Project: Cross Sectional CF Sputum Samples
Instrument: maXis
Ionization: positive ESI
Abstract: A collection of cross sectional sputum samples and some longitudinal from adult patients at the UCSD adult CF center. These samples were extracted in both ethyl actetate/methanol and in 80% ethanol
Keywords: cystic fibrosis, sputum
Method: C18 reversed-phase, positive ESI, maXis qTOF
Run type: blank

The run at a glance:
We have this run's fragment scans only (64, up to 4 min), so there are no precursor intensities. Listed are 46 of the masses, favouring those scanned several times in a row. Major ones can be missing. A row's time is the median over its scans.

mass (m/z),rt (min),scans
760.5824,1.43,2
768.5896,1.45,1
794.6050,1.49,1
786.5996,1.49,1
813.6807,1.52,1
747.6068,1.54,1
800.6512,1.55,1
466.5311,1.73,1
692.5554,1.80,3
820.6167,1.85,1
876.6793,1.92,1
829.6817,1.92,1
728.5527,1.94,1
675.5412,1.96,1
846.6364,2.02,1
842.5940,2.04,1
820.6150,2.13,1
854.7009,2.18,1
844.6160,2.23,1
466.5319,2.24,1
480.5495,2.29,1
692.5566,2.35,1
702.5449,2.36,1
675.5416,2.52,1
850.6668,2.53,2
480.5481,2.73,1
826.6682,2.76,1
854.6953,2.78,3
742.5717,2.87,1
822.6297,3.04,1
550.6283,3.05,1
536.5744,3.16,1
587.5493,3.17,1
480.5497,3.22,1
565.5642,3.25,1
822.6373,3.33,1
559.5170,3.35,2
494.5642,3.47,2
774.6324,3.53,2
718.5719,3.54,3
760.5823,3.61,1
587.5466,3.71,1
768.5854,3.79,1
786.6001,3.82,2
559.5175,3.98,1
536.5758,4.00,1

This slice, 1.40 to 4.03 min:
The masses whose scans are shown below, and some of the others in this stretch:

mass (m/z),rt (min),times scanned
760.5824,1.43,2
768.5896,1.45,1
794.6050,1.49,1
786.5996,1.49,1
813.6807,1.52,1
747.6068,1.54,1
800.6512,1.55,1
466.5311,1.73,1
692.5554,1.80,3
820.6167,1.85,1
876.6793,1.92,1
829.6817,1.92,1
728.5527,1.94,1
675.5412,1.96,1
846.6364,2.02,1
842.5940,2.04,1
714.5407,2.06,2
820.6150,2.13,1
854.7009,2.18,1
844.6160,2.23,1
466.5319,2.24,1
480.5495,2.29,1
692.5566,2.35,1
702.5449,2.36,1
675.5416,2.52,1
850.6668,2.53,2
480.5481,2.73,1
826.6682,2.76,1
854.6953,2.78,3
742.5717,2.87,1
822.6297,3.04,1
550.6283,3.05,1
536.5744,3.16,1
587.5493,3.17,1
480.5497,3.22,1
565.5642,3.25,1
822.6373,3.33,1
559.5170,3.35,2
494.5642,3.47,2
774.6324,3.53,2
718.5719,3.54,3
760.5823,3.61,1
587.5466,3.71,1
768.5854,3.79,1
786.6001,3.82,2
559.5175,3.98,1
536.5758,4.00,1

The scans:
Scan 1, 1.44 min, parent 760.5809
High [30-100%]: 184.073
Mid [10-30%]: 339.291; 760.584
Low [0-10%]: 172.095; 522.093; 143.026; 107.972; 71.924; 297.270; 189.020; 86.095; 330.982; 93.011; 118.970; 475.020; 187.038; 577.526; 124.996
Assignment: [M+H]+ of PC 34:1, C42H82NO8P (rule-based lipid annotation).
Peaks:
- 184.073: C5H15NO4P+
- 187.038: C11H7O3+
- 760.584: precursor

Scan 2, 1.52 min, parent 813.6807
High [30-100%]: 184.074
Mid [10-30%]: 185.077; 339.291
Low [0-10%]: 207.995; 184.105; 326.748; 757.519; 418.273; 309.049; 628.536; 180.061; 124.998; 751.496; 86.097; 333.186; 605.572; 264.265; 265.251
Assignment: Fragments are those of a sphingomyelin. Mass fits SM 42:2;O2, C47H93N2O6P, as [M+H]+.
Peaks:
- 86.097: C5H12N+
- 124.998: C4HN2O3+
- 184.074: C5H15NO4P+
- 605.572: C35H78N2O3P+

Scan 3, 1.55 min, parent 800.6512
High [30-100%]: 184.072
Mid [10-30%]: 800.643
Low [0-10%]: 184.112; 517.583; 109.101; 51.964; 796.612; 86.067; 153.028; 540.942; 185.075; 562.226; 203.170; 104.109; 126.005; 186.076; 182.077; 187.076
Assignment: Lipid: PC O-38:2 (C46H90NO7P, [M+H]+).
Peaks:
- 109.101: C8H13+
- 184.112: C13H14N+
- 187.076: C12H11O2+
- 800.643: precursor

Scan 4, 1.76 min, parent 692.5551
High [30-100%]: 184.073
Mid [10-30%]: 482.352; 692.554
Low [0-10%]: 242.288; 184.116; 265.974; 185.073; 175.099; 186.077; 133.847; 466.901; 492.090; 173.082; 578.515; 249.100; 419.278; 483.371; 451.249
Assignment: [M+H]+ of PC O-30:0, C38H78NO7P (rule-based lipid annotation). Sum composition; the individual chains are not resolved.
Peaks:
- 173.082: C8H13O4+
- 184.073: C5H15NO4P+
- 578.515: C36H68NO4+
- 692.554: precursor

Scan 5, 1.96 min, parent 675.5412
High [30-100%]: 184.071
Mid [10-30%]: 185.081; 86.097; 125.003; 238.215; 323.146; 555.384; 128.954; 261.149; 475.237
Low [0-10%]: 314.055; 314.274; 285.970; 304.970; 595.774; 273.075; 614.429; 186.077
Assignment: Composition C37H76N2O6P+; not identified further. Some main peaks are unassigned, so the spectrum may be mixed.

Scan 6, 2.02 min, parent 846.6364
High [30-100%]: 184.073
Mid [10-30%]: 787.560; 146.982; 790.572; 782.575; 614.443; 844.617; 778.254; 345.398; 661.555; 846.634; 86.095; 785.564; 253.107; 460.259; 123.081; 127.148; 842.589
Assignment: Neutral losses: C4H8 to 790.572, C3H9N to 787.560.

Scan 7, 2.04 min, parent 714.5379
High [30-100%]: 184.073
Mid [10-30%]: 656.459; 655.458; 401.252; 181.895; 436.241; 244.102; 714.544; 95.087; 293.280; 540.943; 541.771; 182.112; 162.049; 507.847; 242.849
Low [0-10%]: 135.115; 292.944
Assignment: Tentative composition C38H78NNaO7P+. Another ion of the same compound would help confirm this.
Peaks:
- 293.280: C18H38NaO+
- 436.241: C18H40NNaO7P+
- 656.459: C34H68NNaO7P+
- 714.544: precursor

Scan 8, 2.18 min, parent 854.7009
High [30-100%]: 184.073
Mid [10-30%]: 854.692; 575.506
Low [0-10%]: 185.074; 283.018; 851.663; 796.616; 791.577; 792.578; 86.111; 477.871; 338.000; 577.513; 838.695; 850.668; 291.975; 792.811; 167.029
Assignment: Lipid: PC O-42:3 (C50H96NO7P, [M+H]+). Only the total of carbons and double bonds is known.
Peaks:
- 184.073: C5H15NO4P+
- 575.506: C37H67O4+
- 796.616: C46H87NO7P+
- 854.692: precursor

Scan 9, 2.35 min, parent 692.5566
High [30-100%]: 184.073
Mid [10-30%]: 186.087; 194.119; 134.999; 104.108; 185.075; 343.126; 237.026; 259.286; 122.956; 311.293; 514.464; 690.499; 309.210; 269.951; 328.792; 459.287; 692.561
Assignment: [M+H]+ of PC O-30:0, C38H78NO7P (rule-based lipid annotation).
Peaks:
- 104.108: C5H14NO+
- 184.073: C5H15NO4P+
- 194.119: C11H16NO2+
- 311.293: C20H39O2+
- 692.561: precursor

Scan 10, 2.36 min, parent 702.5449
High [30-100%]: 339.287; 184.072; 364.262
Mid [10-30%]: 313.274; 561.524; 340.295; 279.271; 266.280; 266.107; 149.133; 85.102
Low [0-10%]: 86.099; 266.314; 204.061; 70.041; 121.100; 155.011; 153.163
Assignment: Composition C39H77NO7P+; not identified further. Likely class: Glycerophospholipids.
Peaks:
- 85.102: C6H13+
- 149.133: C11H17+
- 153.163: C11H21+
- 155.011: C3H8O5P+
- 184.072: C5H15NO4P+
- 266.107: C14H19O3P+•
- 313.274: C19H37O3+
- 339.287: C21H39O3+
- 561.524: C37H69O3+

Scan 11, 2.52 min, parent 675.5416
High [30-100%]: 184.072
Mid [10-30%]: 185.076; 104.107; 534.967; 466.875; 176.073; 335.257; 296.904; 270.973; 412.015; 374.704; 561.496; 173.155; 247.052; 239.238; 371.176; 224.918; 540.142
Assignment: SM 32:1;O2, C37H75N2O6P, [M+H]+; sphingomyelin by its class-specific fragments.
Peaks:
- 104.107: C5H14NO+
- 184.072: C5H15NO4P+
- 239.238: C16H31O+
- 335.257: C21H35O3+

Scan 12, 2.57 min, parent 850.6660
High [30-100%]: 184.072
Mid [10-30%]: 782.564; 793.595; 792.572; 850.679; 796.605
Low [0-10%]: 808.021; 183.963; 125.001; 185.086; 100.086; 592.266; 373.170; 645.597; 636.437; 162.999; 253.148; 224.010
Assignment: Ion C50H93NO7P+, likely [M+H]+ of C50H92NO7P; structure open. Likely class: Glycerophospholipids.
Peaks:
- 125.001: C2H6O4P+
- 162.999: CH8O7P+
- 184.072: C5H15NO4P+
- 224.010: C9H7NO4P+
- 636.437: C36H63NO6P+
- 793.595: C46H84NO7P+•

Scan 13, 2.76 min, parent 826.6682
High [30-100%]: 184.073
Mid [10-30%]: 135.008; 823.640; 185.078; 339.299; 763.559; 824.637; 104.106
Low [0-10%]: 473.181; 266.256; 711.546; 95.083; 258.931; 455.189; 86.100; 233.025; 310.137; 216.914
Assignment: [M+H]+ of PC O-40:3, C48H92NO7P (rule-based lipid annotation). Sum composition; the individual chains are not resolved.
Peaks:
- 184.073: C5H15NO4P+

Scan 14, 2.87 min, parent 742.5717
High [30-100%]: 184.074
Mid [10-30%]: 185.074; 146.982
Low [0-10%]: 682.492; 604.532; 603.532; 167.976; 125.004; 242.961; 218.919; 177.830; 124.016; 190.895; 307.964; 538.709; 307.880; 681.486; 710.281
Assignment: Ion C42H81NO7P+, likely [M+H]+ of C42H80NO7P; structure open. Likely class: Glycerophospholipids.
Peaks:
- 124.016: C2H7NO3P+
- 184.074: C5H15NO4P+
- 603.532: C39H71O4+
- 604.532: C38H70NO4+

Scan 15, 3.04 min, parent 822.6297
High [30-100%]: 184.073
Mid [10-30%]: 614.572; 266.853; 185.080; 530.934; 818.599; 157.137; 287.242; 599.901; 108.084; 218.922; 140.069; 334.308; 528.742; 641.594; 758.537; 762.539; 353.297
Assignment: Tentative composition C48H89NO7P+. This scan alone may not settle the call.

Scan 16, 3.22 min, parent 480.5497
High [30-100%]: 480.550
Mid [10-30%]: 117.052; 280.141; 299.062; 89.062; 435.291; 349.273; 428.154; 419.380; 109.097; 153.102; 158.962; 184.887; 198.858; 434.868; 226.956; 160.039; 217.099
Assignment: Tentative composition C33H70N+. Some main peaks are unassigned, so the spectrum may be mixed.

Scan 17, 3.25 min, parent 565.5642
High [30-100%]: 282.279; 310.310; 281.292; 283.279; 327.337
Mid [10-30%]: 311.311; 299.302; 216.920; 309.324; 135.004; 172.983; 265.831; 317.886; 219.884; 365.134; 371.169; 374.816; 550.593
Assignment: Tentative composition C36H73N2O2+. Some main peaks are unassigned, so the spectrum may be mixed.

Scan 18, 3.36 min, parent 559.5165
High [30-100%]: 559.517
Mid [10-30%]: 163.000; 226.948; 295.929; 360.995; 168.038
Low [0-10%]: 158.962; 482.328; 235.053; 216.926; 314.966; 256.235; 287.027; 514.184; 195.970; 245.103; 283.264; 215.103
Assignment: Tentative composition C34H68N2NaO2+. Another ion of the same compound would help confirm this.

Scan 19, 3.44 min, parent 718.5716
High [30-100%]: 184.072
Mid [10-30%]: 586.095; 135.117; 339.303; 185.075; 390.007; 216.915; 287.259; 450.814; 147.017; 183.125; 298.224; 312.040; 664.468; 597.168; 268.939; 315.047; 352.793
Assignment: ether phosphatidylcholine; PC O-32:1; C40H80NO7P; [M+H]+.
Peaks:
- 135.117: C10H15+
- 184.072: C5H15NO4P+
- 287.259: C17H35O3+
- 339.303: C25H39+

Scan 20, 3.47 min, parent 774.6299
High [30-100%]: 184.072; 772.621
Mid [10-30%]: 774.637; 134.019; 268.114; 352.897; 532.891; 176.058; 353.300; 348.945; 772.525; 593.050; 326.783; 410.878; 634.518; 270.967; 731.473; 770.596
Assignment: Tentative composition C44H89NO7P+. This scan alone may not settle the call.

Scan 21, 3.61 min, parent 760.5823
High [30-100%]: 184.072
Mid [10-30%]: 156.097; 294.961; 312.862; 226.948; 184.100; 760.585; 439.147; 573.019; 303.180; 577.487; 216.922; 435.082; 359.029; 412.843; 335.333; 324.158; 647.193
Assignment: Lipid: PC 34:1 (C42H82NO8P, [M+H]+). Sum composition; the individual chains are not resolved.
Peaks:
- 184.072: C5H15NO4P+
- 760.585: precursor

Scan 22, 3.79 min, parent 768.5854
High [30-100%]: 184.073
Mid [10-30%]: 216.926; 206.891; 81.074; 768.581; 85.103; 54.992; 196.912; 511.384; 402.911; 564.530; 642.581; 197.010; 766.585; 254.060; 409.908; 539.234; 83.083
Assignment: [M+H]+ of PC O-36:4, C44H82NO7P (rule-based lipid annotation).
Peaks:
- 184.073: C5H15NO4P+
- 642.581: C42H76NO3+
- 768.581: precursor

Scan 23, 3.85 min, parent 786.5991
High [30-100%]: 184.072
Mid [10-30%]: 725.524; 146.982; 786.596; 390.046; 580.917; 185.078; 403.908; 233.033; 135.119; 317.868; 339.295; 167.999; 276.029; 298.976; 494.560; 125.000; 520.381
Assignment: Tentative composition C44H85NO8P+.

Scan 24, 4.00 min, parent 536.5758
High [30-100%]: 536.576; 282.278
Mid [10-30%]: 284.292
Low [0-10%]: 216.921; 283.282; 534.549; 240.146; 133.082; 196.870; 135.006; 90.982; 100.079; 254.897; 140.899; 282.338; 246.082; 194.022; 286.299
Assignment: Tentative composition C36H74NO+.

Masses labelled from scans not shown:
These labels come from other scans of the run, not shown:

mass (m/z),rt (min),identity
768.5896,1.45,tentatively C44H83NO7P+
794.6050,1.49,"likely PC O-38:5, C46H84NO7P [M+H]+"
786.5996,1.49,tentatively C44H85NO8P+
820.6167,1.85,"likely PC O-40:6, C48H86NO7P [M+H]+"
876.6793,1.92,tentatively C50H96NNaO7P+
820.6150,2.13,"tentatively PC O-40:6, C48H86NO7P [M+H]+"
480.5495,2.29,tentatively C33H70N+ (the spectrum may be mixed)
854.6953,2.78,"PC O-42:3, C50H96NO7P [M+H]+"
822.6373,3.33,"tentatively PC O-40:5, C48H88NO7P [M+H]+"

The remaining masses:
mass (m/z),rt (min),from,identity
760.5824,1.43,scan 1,"PC 34:1, C42H82NO8P [M+H]+"
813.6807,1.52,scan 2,"SM 42:2;O2, C47H93N2O6P [M+H]+"
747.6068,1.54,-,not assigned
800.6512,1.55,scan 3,"PC O-38:2, C46H90NO7P [M+H]+"
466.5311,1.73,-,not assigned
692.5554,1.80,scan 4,"PC O-30:0, C38H78NO7P [M+H]+"
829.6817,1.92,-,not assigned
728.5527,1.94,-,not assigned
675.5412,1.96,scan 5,probably C37H76N2O6P+ (the spectrum may be mixed)
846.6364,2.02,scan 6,not assigned
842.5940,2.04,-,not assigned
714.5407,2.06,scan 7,tentatively C38H78NNaO7P+
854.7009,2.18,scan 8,"PC O-42:3, C50H96NO7P [M+H]+"
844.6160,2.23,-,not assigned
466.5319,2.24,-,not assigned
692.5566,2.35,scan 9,"PC O-30:0, C38H78NO7P [M+H]+"
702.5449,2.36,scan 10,C39H77NO7P+
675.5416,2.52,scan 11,"SM 32:1;O2, C37H75N2O6P [M+H]+"
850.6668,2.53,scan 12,probably C50H92NO7P [M+H]+
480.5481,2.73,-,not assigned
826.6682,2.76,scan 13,"PC O-40:3, C48H92NO7P [M+H]+"
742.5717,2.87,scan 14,probably C42H80NO7P [M+H]+
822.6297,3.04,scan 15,tentatively C48H89NO7P+
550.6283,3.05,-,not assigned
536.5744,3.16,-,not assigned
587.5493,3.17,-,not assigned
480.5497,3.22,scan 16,tentatively C33H70N+ (the spectrum may be mixed)
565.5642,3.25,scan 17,tentatively C36H73N2O2+ (the spectrum may be mixed)
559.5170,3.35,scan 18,tentatively C34H68N2NaO2+
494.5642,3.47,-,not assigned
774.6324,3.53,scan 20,tentatively C44H89NO7P+
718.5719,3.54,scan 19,"PC O-32:1, C40H80NO7P [M+H]+"
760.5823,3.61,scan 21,"PC 34:1, C42H82NO8P [M+H]+"
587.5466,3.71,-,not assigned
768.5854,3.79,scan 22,"PC O-36:4, C44H82NO7P [M+H]+"
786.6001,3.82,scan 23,tentatively C44H85NO8P+
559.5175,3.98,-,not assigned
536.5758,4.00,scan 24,tentatively C36H74NO+